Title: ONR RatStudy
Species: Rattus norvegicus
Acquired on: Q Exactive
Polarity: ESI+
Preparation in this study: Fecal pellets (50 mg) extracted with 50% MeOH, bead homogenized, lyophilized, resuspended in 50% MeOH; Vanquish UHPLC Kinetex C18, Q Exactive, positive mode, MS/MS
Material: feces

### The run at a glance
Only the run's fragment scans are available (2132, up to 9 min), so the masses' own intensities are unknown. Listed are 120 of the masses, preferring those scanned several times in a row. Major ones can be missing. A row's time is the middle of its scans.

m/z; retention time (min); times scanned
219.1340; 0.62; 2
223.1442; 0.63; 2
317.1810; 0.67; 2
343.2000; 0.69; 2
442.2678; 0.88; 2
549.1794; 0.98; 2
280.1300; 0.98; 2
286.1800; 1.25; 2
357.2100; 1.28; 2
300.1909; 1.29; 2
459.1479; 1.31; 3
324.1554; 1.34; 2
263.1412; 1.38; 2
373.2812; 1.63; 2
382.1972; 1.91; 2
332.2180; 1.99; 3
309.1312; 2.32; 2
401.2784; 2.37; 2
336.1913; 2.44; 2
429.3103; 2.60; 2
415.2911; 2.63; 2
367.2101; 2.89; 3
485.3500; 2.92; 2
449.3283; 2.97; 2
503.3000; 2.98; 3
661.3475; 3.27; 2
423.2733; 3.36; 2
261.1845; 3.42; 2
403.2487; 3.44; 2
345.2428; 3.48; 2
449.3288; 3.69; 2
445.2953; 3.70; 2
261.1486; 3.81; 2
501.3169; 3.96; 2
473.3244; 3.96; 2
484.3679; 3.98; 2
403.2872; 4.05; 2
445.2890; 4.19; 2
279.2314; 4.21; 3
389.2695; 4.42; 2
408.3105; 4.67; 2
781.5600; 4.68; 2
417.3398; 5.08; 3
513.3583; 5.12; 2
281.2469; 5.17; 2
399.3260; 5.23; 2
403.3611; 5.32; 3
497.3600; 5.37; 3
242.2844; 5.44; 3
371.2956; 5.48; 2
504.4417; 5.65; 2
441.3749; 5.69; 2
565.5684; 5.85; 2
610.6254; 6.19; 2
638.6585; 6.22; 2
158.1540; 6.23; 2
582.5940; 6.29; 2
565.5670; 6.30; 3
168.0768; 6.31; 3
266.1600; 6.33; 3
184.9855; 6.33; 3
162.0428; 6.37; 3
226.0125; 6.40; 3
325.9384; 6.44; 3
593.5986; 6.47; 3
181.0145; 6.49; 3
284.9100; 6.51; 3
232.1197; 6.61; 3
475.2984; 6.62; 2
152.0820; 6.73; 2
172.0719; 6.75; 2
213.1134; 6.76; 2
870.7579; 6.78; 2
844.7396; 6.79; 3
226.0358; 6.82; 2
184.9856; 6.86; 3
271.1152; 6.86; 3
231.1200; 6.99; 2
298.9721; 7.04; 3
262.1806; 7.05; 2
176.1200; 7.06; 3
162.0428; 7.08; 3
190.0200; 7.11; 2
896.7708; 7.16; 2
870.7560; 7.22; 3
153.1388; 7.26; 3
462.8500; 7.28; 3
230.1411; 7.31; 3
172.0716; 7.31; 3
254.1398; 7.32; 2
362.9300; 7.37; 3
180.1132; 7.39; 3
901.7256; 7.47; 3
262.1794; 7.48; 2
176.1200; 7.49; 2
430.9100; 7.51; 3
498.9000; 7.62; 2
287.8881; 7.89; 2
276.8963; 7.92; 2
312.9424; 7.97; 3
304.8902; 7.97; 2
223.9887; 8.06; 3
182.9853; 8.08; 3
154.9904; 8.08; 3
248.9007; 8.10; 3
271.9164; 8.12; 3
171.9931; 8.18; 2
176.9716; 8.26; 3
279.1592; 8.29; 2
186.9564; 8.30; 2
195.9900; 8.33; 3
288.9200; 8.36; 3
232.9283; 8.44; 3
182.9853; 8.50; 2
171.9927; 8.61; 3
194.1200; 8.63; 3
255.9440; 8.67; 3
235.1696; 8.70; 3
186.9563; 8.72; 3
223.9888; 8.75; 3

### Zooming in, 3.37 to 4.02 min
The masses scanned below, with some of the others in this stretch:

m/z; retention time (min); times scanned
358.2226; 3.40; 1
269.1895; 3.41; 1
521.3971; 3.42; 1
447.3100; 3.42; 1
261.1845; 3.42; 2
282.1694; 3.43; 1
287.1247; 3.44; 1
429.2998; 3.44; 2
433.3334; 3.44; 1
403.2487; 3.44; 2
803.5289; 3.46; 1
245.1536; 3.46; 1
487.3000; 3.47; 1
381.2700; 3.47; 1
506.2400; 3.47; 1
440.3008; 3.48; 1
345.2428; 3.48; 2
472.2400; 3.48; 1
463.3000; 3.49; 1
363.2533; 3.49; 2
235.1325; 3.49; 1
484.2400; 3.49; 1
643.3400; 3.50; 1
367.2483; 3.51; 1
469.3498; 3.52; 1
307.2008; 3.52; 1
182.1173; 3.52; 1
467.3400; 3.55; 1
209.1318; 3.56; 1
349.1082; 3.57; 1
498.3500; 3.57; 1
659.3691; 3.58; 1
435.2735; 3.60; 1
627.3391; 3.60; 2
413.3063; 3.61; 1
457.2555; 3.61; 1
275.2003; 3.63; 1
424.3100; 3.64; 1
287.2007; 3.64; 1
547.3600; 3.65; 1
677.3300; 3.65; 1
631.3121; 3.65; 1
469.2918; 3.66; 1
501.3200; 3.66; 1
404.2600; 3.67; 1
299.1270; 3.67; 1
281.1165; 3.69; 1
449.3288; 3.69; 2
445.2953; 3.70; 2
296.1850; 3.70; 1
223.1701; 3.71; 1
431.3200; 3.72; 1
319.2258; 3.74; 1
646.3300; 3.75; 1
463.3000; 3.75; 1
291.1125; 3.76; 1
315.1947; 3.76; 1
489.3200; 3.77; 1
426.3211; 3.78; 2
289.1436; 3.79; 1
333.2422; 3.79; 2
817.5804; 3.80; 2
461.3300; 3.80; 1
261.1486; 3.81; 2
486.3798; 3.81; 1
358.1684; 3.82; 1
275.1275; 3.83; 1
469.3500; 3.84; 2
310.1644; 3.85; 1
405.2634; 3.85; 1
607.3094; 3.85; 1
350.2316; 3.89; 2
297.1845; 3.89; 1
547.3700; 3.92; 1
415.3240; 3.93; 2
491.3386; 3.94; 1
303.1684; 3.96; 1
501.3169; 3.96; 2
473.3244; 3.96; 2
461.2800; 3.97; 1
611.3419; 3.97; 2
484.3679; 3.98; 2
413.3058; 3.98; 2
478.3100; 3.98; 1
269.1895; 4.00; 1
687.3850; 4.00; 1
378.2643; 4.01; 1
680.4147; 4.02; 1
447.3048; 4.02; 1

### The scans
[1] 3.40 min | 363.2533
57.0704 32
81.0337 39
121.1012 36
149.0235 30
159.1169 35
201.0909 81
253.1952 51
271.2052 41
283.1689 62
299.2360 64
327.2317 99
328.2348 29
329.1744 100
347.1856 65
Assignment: Likely formula C22H34O4 ([M+H]+, ion C22H35O4+). Class: Steroids and steroid derivatives.
Possible structures for C22H34O4 [M+H]+ (probability): CC(C(=O)O)C1CCC2C3CCC4CC(O)CCC4(C)C3C(=O)CC12C (0.20) | CC1CCC2C3CCC(C(C)C(=O)O)C3(C)CC(=O)C23CCCC(C1)O3 (0.07) | CC1C(=O)OC2CC3C4CCC5CC(O)C(O)CC5(C)C4CCC3(C)C21 (0.06) | something else (0.67)
Assigned peaks: m/z 327.2317 C22H31O2+ | m/z 299.2360 C21H31O+ | m/z 283.1689 C19H23O2+ | m/z 271.2052 C19H27O+ | m/z 253.1952 C19H25+ | m/z 159.1169 C12H15+ | m/z 149.0235 C8H5O3+ | m/z 121.1012 C9H13+ | m/z 81.0337 C5H5O+ | m/z 57.0704 C4H9+

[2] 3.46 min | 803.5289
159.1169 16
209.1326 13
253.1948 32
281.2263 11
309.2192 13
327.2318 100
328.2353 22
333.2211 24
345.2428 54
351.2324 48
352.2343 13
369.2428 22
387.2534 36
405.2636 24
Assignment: By mass alone: 159.1169 C12H15+.

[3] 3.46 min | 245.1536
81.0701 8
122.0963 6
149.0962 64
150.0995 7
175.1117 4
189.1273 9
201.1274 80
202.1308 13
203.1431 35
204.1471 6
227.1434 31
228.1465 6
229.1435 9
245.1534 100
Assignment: The ion is C16H21O2+.
Assigned peaks: m/z 245.1534 C16H21O2+ precursor | m/z 227.1434 C16H19O+ | m/z 203.1431 C14H19O+ | m/z 201.1274 C14H17O+ | m/z 189.1273 C13H17O+ | m/z 175.1117 C12H15O+ | m/z 149.0962 C10H13O+ | m/z 81.0701 C6H9+

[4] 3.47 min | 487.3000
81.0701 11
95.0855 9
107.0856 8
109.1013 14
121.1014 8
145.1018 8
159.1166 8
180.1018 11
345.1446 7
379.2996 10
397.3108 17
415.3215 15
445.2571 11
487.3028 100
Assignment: By mass alone: 159.1166 C12H15+, 145.1018 C11H13+, 121.1014 C9H13+, 109.1013 C8H13+, 107.0856 C8H11+, 95.0855 C7H11+, 81.0701 C6H9+. Formula candidates: C28H43N2O3S+ 0.35.

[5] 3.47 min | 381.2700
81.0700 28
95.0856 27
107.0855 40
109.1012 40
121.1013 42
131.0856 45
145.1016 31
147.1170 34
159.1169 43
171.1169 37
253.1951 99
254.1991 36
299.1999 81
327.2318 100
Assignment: By mass alone: 171.1169 C13H15+, 159.1169 C12H15+, 147.1170 C11H15+, 145.1016 C11H13+, 131.0856 C10H11+, 121.1013 C9H13+, 109.1012 C8H13+, 107.0855 C8H11+, 95.0856 C7H11+, 81.0700 C6H9+.

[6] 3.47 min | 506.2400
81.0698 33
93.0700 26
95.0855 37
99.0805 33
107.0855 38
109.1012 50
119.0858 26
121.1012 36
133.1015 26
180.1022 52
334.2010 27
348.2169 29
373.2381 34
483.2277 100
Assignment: By mass alone: 133.1015 C10H13+, 121.1012 C9H13+, 119.0858 C9H11+, 109.1012 C8H13+, 107.0855 C8H11+, 95.0855 C7H11+, 93.0700 C7H9+, 81.0698 C6H9+.

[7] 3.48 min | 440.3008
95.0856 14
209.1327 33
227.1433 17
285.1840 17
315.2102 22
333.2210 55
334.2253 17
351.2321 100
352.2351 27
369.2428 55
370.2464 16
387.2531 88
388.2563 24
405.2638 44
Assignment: Likely formula C24H38O6 ([M+NH4]+, ion C24H42NO6+).
Possible structures for C24H38O6 [M+NH4]+ (probability): CC(CCC(=O)O)C1CCC2C3C(=O)C(O)C4CC(O)CCC4(C)C3CC(O)C12C (0.15) | CC(CCC(=O)O)C1CCC2C3C(O)CC4CC(O)CCC4(C)C3C(=O)C(O)C12C (0.11) | CC(CCC(=O)O)C1CCC2C3C(O)CC4CC(=O)C(O)CC4(C)C3CC(O)C12C (0.05) | something else (0.69)
Assigned peaks: m/z 405.2638 C24H37O5+ | m/z 387.2531 C24H35O4+ | m/z 369.2428 C24H33O3+ | m/z 351.2321 C24H31O2+ | m/z 227.1433 C16H19O+ | m/z 209.1327 C16H17+ | m/z 95.0856 C7H11+

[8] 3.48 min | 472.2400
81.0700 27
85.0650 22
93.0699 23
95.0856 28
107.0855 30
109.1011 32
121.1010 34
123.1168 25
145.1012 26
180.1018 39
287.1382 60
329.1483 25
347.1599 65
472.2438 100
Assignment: By mass alone: 145.1012 C11H13+, 123.1168 C9H15+, 121.1010 C9H13+, 109.1011 C8H13+, 107.0855 C8H11+, 95.0856 C7H11+, 93.0699 C7H9+, 85.0650 C5H9O+, 81.0700 C6H9+.

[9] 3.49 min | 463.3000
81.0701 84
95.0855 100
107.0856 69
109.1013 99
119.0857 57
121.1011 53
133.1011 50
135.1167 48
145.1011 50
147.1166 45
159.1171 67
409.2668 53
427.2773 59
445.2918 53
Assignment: Formula C27H43O4P ([M+H]+), rings plus double bonds: 7. No structure assigned.
Assigned peaks: m/z 159.1171 C12H15+ | m/z 147.1166 C11H15+ | m/z 145.1011 C11H13+ | m/z 135.1167 C10H15+ | m/z 133.1011 C10H13+ | m/z 121.1011 C9H13+ | m/z 119.0857 C9H11+ | m/z 109.1013 C8H13+ | m/z 107.0856 C8H11+ | m/z 95.0855 C7H11+ | m/z 81.0701 C6H9+

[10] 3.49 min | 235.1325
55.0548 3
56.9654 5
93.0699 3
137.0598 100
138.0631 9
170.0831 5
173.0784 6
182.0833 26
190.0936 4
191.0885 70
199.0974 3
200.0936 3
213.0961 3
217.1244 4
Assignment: Likely formula C14H18O3 ([M+H]+, ion C14H19O3+).
Assigned peaks: m/z 137.0598 C8H9O2+

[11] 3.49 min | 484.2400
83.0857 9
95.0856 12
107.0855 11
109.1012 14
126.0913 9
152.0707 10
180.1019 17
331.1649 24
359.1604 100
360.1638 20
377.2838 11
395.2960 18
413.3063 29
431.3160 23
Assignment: By mass alone: 109.1012 C8H13+, 107.0855 C8H11+, 95.0856 C7H11+, 83.0857 C6H11+.

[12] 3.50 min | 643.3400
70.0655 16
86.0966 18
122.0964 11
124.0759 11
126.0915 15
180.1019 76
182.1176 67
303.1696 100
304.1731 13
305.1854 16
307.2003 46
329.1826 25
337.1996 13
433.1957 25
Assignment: By mass alone: 122.0964 C8H12N+, 86.0966 C5H12N+, 70.0655 C4H8N+.

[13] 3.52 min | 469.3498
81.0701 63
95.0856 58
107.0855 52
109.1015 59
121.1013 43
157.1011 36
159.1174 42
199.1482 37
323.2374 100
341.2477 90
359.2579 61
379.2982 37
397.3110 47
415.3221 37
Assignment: Best ion formula, uncertain: C27H49O6+. This scan alone may not settle the call.
Assigned peaks: m/z 415.3221 C27H43O3+ | m/z 397.3110 C27H41O2+ | m/z 379.2982 C27H39O+ | m/z 199.1482 C15H19+ | m/z 159.1174 C12H15+ | m/z 157.1011 C12H13+ | m/z 121.1013 C9H13+ | m/z 109.1015 C8H13+ | m/z 107.0855 C8H11+ | m/z 95.0856 C7H11+ | m/z 81.0701 C6H9+

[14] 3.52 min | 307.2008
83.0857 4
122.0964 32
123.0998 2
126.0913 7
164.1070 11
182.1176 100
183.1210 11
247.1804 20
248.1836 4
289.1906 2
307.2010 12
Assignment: Best ion formula, uncertain: C17H27N2O3+.
Assigned peaks: m/z 307.2010 C17H27N2O3+ precursor | m/z 247.1804 C15H23N2O+ | m/z 182.1176 C10H16NO2+ | m/z 164.1070 C10H14NO+ | m/z 126.0913 C7H12NO+ | m/z 122.0964 C8H12N+ | m/z 83.0857 C6H11+

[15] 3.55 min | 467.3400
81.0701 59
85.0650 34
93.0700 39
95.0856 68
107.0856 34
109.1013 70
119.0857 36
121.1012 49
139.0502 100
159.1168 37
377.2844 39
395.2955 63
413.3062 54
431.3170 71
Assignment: Best ion formula, uncertain: C27H47O6+.
Assigned peaks: m/z 431.3170 C27H43O4+ | m/z 413.3062 C27H41O3+ | m/z 395.2955 C27H39O2+ | m/z 377.2844 C27H37O+ | m/z 159.1168 C12H15+ | m/z 121.1012 C9H13+ | m/z 119.0857 C9H11+ | m/z 109.1013 C8H13+ | m/z 107.0856 C8H11+ | m/z 95.0856 C7H11+ | m/z 93.0700 C7H9+ | m/z 85.0650 C5H9O+ | m/z 81.0701 C6H9+

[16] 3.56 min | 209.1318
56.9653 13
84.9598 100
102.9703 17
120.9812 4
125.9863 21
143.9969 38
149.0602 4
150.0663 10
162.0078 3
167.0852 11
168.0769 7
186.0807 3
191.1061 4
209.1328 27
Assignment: Reads as calcium adduct ion (CaC10H21N2+).

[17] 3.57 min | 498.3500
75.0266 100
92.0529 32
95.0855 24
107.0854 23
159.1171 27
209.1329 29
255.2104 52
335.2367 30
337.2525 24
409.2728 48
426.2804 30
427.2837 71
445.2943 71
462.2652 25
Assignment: By mass alone: 159.1171 C12H15+, 107.0854 C8H11+, 95.0855 C7H11+.

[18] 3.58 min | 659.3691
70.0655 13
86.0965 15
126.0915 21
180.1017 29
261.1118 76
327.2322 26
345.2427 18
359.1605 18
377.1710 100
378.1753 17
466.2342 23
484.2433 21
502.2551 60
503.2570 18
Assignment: By mass alone: 86.0965 C5H12N+, 70.0655 C4H8N+.

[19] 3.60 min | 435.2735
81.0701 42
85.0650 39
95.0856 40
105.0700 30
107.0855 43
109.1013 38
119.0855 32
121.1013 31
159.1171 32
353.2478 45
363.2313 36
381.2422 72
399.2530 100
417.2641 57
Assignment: Likely formula C25H38O6 ([M+H]+, ion C25H39O6+).
Assigned peaks: m/z 417.2641 C25H37O5+ | m/z 399.2530 C25H35O4+ | m/z 381.2422 C25H33O3+ | m/z 363.2313 C25H31O2+ | m/z 353.2478 C24H33O2+ | m/z 159.1171 C12H15+ | m/z 121.1013 C9H13+ | m/z 119.0855 C9H11+ | m/z 109.1013 C8H13+ | m/z 107.0855 C8H11+ | m/z 105.0700 C8H9+ | m/z 95.0856 C7H11+ | m/z 85.0650 C5H9O+ | m/z 81.0701 C6H9+

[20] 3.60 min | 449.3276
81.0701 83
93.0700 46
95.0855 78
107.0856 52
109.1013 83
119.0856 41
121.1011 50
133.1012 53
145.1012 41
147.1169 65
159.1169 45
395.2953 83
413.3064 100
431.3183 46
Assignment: Level 3: related to the [M+H]+ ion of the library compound, CC(CCC(=O)O)C1CCC2C3CC(=O)C4CC(O)CCC4(C)C3CCC12C, with +C3H6O (+58.0419 Da). Likely C27H44O5, observed as [M+H]+. The formula is firmer than the structure.
Assigned peaks: m/z 431.3183 C27H43O4+ | m/z 413.3064 C27H41O3+ | m/z 395.2953 C27H39O2+ | m/z 159.1169 C12H15+ | m/z 147.1169 C11H15+ | m/z 145.1012 C11H13+ | m/z 133.1012 C10H13+ | m/z 121.1011 C9H13+ | m/z 119.0856 C9H11+ | m/z 109.1013 C8H13+ | m/z 107.0856 C8H11+ | m/z 95.0855 C7H11+ | m/z 93.0700 C7H9+ | m/z 81.0701 C6H9+

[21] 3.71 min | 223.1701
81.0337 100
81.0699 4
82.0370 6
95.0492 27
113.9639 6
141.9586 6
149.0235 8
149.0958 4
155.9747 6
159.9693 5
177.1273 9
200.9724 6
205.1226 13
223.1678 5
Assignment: The ion is C14H23O2+.
Possible structures for C14H22O2 [M+H]+ (probability): 1-(furan-2-yl)decan-3-one, CCCCCCCC(=O)CCc1ccco1 (0.40) | something else (0.60)
Assigned peaks: m/z 223.1678 C14H23O2+ precursor | m/z 177.1273 C12H17O+ | m/z 95.0492 C6H7O+ | m/z 81.0699 C6H9+ | m/z 81.0337 C5H5O+

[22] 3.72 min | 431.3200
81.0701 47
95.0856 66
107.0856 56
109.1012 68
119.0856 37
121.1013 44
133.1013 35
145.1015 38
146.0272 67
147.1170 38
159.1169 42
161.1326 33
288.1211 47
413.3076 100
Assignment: By mass alone: 161.1326 C12H17+, 159.1169 C12H15+, 147.1170 C11H15+, 145.1015 C11H13+, 133.1013 C10H13+, 121.1013 C9H13+, 119.0856 C9H11+, 109.1012 C8H13+, 107.0856 C8H11+, 95.0856 C7H11+, 81.0701 C6H9+.

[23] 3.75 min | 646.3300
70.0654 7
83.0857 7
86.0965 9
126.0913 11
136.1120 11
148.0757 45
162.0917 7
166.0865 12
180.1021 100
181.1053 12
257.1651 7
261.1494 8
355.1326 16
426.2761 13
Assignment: By mass alone: 136.1120 C9H14N+, 86.0965 C5H12N+, 83.0857 C6H11+, 70.0654 C4H8N+.

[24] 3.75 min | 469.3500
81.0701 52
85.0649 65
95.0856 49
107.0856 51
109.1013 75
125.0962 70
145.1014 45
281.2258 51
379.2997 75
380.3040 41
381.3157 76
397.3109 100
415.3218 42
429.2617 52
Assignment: Likely formula C27H48O6 ([M+H]+, ion C27H49O6+).
Assigned peaks: m/z 415.3218 C27H43O3+ | m/z 397.3109 C27H41O2+ | m/z 379.2997 C27H39O+ | m/z 145.1014 C11H13+ | m/z 125.0962 C8H13O+ | m/z 109.1013 C8H13+ | m/z 107.0856 C8H11+ | m/z 95.0856 C7H11+ | m/z 85.0649 C5H9O+ | m/z 81.0701 C6H9+

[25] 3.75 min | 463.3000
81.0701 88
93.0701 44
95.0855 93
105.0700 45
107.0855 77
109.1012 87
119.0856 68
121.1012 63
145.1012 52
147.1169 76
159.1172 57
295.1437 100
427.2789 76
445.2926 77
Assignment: Mass differences fit 2 H2O to 427.2789. By mass alone: 159.1172 C12H15+, 147.1169 C11H15+, 145.1012 C11H13+, 121.1012 C9H13+, 119.0856 C9H11+, 109.1012 C8H13+, 107.0855 C8H11+, 105.0700 C8H9+, 95.0855 C7H11+, 93.0701 C7H9+, 81.0701 C6H9+.

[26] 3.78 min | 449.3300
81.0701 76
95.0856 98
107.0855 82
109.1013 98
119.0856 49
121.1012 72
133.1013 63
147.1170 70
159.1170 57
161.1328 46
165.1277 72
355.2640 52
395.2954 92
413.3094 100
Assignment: The ion is C27H45O5+.
Assigned peaks: m/z 395.2954 C27H39O2+ | m/z 355.2640 C24H35O2+ | m/z 165.1277 C11H17O+ | m/z 161.1328 C12H17+ | m/z 159.1170 C12H15+ | m/z 147.1170 C11H15+ | m/z 133.1013 C10H13+ | m/z 121.1012 C9H13+ | m/z 119.0856 C9H11+ | m/z 109.1013 C8H13+ | m/z 107.0855 C8H11+ | m/z 95.0856 C7H11+ | m/z 81.0701 C6H9+

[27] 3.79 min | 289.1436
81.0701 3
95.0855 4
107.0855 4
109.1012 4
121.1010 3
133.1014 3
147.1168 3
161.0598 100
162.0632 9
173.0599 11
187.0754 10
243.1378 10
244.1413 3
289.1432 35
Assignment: Likely formula C17H20O4 ([M+H]+, ion C17H21O4+). Class: Prenol lipids.
Possible structures for C17H20O4 [M+H]+ (probability): CC1(C(=O)O)CCCC2(C)c3ccc(O)cc3C(=O)CC12 (0.44) | something else (0.56)
Assigned peaks: m/z 289.1432 C17H21O4+ precursor | m/z 243.1378 C16H19O2+ | m/z 187.0754 C12H11O2+ | m/z 173.0599 C11H9O2+ | m/z 161.0598 C10H9O2+ | m/z 109.1012 C8H13+

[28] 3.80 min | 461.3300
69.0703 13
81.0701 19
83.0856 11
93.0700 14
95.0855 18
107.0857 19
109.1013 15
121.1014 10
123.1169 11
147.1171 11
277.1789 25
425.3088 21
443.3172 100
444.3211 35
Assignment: The ion is C28H45O5+.
Assigned peaks: m/z 443.3172 C28H43O4+ | m/z 277.1789 C17H25O3+ | m/z 147.1171 C11H15+ | m/z 123.1169 C9H15+ | m/z 121.1014 C9H13+ | m/z 109.1013 C8H13+ | m/z 107.0857 C8H11+ | m/z 95.0855 C7H11+ | m/z 93.0700 C7H9+ | m/z 83.0856 C6H11+ | m/z 81.0701 C6H9+ | m/z 69.0703 C5H9+

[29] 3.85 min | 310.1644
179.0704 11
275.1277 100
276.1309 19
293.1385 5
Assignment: Best ion formula, uncertain: C16H24NO5+.
Assigned peaks: m/z 293.1385 C16H21O5+ | m/z 275.1277 C16H19O4+ | m/z 179.0704 C10H11O3+

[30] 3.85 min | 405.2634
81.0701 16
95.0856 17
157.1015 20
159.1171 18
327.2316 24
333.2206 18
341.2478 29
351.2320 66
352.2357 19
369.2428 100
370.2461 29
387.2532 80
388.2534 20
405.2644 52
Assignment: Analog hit: 3alpha,6beta,7beta,12alpha-Tetrahydroxy-5beta-cholan-24-oic Acid | CC(CCC(=O)O)C1CCC2C3C(O)C(O)C4CC(O)CCC4(C)C3CC(O)C12C | [M+H-2H2O]+ | delta +15.9949 | +O. Ion formula C24H37O5+. The link is tentative.
Assigned peaks: m/z 405.2644 C24H37O5+ precursor | m/z 387.2532 C24H35O4+ | m/z 369.2428 C24H33O3+ | m/z 351.2320 C24H31O2+ | m/z 341.2478 C23H33O2+ | m/z 333.2206 C24H29O+ | m/z 159.1171 C12H15+ | m/z 157.1015 C12H13+ | m/z 95.0856 C7H11+

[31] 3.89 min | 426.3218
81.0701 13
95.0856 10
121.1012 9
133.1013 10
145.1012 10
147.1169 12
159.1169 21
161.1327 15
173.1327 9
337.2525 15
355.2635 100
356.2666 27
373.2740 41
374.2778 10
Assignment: Likely Muricholic acid, CC(CCC(=O)O)C1CCC2C3C(O)C(O)C4CC(O)CCC4(C)C3CCC12C (C24H40O5, [M+NH4]+).
Possible structures for C24H40O5 [M+NH4]+ (probability): Muricholic acid, CC(CCC(=O)O)C1CCC2C3C(O)C(O)C4CC(O)CCC4(C)C3CCC12C (0.72) | CC(CCC(=O)O)C1CCC2C3C(O)CC4CC(O)CCC4(C)C3C(O)CC12C (0.05) | something else (0.23)
Assigned peaks: m/z 373.2740 C24H37O3+ | m/z 355.2635 C24H35O2+ | m/z 337.2525 C24H33O+ | m/z 173.1327 C13H17+ | m/z 161.1327 C12H17+ | m/z 159.1169 C12H15+ | m/z 147.1169 C11H15+ | m/z 145.1012 C11H13+ | m/z 133.1013 C10H13+ | m/z 121.1012 C9H13+ | m/z 95.0856 C7H11+ | m/z 81.0701 C6H9+

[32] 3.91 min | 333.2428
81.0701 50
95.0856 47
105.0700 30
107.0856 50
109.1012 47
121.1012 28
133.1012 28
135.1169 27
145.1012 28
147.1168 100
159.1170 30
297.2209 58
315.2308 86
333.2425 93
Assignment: Likely formula C21H32O3 ([M+H]+, ion C21H33O3+).
Possible structures for C21H32O3 [M+H]+ (probability): Alfaxalone, CC(=O)C1CCC2C3CCC4CC(O)CCC4(C)C3C(=O)CC12C (0.24) | CC(=O)C1CCC2C3CCC4CCC(O)CC4(C)C3C(=O)CC12C (0.06) | CC(=O)C1CCC2C3CCC4CCCC(O)C4(C)C3C(=O)CC12C (0.05) | CC(=O)C1CCC2C3CCC4CC(O)C(=O)CC4(C)C3CCC12C (0.05) | CC(=O)C1CCC2(C)C(CCC3C4CCC(=O)OC4(C)CCC32)C1 (in silico) (0.03) | something else (0.57)
Assigned peaks: m/z 333.2425 C21H33O3+ precursor | m/z 315.2308 C21H31O2+ | m/z 297.2209 C21H29O+ | m/z 159.1170 C12H15+ | m/z 147.1168 C11H15+ | m/z 145.1012 C11H13+ | m/z 135.1169 C10H15+ | m/z 133.1012 C10H13+ | m/z 121.1012 C9H13+ | m/z 109.1012 C8H13+ | m/z 107.0856 C8H11+ | m/z 105.0700 C8H9+ | m/z 95.0856 C7H11+ | m/z 81.0701 C6H9+

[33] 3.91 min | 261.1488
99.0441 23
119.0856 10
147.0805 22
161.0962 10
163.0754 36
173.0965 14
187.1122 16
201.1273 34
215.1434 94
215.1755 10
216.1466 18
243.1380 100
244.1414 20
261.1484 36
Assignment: The ion is C16H21O3+.
Assigned peaks: m/z 261.1484 C16H21O3+ precursor | m/z 243.1380 C16H19O2+ | m/z 215.1434 C15H19O+ | m/z 201.1273 C14H17O+ | m/z 187.1122 C13H15O+ | m/z 173.0965 C12H13O+ | m/z 163.0754 C10H11O2+ | m/z 161.0962 C11H13O+ | m/z 147.0805 C10H11O+ | m/z 119.0856 C9H11+ | m/z 99.0441 C5H7O2+

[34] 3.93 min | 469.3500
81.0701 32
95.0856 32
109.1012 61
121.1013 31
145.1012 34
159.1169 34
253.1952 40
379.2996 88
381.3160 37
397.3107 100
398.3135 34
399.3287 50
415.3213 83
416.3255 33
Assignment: Likely formula C27H48O6 ([M+H]+, ion C27H49O6+).
Assigned peaks: m/z 415.3213 C27H43O3+ | m/z 397.3107 C27H41O2+ | m/z 379.2996 C27H39O+ | m/z 253.1952 C19H25+ | m/z 159.1169 C12H15+ | m/z 145.1012 C11H13+ | m/z 121.1013 C9H13+ | m/z 109.1012 C8H13+ | m/z 95.0856 C7H11+ | m/z 81.0701 C6H9+

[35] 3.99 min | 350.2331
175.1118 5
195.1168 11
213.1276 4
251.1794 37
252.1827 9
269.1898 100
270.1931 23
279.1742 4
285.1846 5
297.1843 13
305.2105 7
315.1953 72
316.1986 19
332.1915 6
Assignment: Tentatively CC(C)(O)c1ccc2c(c1)C(O)CC1C(C)(C(=O)O)CCCC21C or a related isomer (C20H28O4, [M+NH4]+).
Possible structures for C20H28O4 [M+NH4]+ (probability): CC(C)(O)c1ccc2c(c1)C(O)CC1C(C)(C(=O)O)CCCC21C (0.28) | CC(CO)c1ccc2c(c1)C(O)CC1C(C)(C(=O)O)CCCC21C (0.12) | 1beta,7beta-Dihydroxydehydroabietic acid, CC(C)c1ccc2c(c1)C(O)CC1C(C)(C(=O)O)CCC(O)C21C (0.05) | CC(C)(O)c1ccc2c(c1)CCC1C(C)(C(=O)O)CCC(O)C21C (0.03) | CC(O)(CO)c1ccc2c(c1)CCC1C(C)(C(=O)O)CCCC21C (0.03) | something else (0.49)
Assigned peaks: m/z 315.1953 C20H27O3+ | m/z 305.2105 C19H29O3+ | m/z 297.1843 C20H25O2+ | m/z 285.1846 C19H25O2+ | m/z 269.1898 C19H25O+ | m/z 251.1794 C19H23+ | m/z 175.1118 C12H15O+

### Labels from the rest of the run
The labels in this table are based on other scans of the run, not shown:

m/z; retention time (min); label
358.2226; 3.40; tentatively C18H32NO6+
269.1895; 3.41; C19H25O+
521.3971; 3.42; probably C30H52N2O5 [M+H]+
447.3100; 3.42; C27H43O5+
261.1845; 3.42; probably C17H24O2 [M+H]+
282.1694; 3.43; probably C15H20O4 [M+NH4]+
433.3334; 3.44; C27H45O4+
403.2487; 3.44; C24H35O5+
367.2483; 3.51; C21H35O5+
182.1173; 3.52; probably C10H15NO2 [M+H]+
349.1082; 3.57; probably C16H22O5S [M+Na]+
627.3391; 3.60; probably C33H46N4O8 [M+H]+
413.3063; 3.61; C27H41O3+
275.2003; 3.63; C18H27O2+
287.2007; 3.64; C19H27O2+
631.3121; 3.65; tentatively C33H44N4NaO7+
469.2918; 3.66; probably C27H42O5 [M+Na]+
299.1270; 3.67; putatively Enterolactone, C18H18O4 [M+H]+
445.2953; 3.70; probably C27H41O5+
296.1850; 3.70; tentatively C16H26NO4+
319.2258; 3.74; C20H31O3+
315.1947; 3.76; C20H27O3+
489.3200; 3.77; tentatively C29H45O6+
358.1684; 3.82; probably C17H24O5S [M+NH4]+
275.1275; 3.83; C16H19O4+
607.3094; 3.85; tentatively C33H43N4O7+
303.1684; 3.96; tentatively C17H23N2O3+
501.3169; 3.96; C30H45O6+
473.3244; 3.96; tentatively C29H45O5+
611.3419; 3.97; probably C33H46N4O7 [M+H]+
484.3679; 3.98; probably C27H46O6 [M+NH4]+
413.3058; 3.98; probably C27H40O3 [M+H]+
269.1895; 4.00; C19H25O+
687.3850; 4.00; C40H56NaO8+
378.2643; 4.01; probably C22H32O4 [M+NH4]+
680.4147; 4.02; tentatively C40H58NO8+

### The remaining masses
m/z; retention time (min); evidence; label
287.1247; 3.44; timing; probably [M+Na]+ of the molecule that gives 282.1694 (C15H20O4)
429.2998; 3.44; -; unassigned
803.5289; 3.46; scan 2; unassigned
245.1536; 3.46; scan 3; C16H21O2+
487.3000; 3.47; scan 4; unassigned
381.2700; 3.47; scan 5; unassigned
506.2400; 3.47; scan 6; unassigned
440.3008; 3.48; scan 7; probably C24H38O6 [M+NH4]+
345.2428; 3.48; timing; probably [M+H-H2O]+ of the molecule that gives 363.2533 (C22H34O4)
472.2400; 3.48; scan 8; unassigned
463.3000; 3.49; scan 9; probably C27H43O4P [M+H]+
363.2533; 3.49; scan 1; probably C22H34O4 [M+H]+
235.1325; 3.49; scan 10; probably C14H18O3 [M+H]+
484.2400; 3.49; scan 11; unassigned
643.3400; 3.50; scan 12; unassigned
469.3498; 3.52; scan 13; tentatively C27H49O6+
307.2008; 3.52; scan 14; tentatively C17H27N2O3+
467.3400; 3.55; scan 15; tentatively C27H47O6+
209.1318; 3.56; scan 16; probably a calcium adduct ion
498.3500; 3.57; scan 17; unassigned
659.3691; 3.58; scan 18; unassigned
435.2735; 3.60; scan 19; probably C25H38O6 [M+H]+
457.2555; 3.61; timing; probably [M+Na]+ of the molecule that gives 435.2735 (C25H38O6)
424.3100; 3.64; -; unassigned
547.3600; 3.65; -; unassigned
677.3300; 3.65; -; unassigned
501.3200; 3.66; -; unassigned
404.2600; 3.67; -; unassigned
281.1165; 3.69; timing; probably [M+H-H2O]+ of the molecule that gives 299.1270 (putatively Enterolactone)
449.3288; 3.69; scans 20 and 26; probably C27H44O5 [M+H]+
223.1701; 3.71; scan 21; C14H23O2+
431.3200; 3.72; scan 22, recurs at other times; unassigned (perhaps background, or a peak's tail)
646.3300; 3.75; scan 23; unassigned
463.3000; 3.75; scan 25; unassigned
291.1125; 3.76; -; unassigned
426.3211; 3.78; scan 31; likely Muricholic acid, C24H40O5 [M+NH4]+
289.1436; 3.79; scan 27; probably C17H20O4 [M+H]+
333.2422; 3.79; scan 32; probably C21H32O3 [M+H]+
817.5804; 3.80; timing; probably [2M+H]+ of the molecule that gives 426.3211 (likely Muricholic acid)
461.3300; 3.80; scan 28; C28H45O5+
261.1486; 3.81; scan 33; C16H21O3+
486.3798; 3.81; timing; probably [M+NH4]+ of the molecule that gives 469.3500 (C27H48O6)
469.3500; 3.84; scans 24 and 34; probably C27H48O6 [M+H]+
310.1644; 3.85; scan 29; tentatively C16H24NO5+
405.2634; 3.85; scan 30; C24H37O5+
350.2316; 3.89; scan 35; tentatively CC(C)(O)c1ccc2c(c1)C(O)CC1C(C)(C(=O)O)CCCC21C or an isomer, C20H28O4 [M+NH4]+
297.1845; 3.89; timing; probably [M+H-2H2O]+ of the molecule that gives 350.2316 (C20H28O4)
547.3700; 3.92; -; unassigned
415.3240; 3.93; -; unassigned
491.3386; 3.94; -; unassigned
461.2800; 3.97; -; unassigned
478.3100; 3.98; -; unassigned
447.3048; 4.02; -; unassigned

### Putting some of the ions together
- At 3.43 min, 2 masses probably come from one molecule, C15H20O4: 282.1694 [M+NH4]+ and 287.1247 [M+Na]+.
- At 3.49 min, 2 masses probably come from one molecule, C22H34O4: 363.2533 [M+H]+ and 345.2428 [M+H-H2O]+.
- At 3.60 min, 2 masses probably come from one molecule, C25H38O6: 435.2735 [M+H]+ and 457.2555 [M+Na]+.
- At 3.67 min, 2 masses probably come from one molecule, putatively Enterolactone (C18H18O4): 299.1270 [M+H]+ and 281.1165 [M+H-H2O]+.
- At 3.78 min, 2 masses probably come from one molecule, likely Muricholic acid (C24H40O5): 426.3211 [M+NH4]+ and 817.5804 [2M+H]+.
- At 3.84 min, 2 masses probably come from one molecule, C27H48O6: 469.3500 [M+H]+ and 486.3798 [M+NH4]+.
- At 3.89 min, 2 masses probably come from one molecule, tentatively CC(C)(O)c1ccc2c(c1)C(O)CC1C(C)(C(=O)O)CCCC21C or an isomer (C20H28O4): 350.2316 [M+NH4]+ and 297.1845 [M+H-2H2O]+.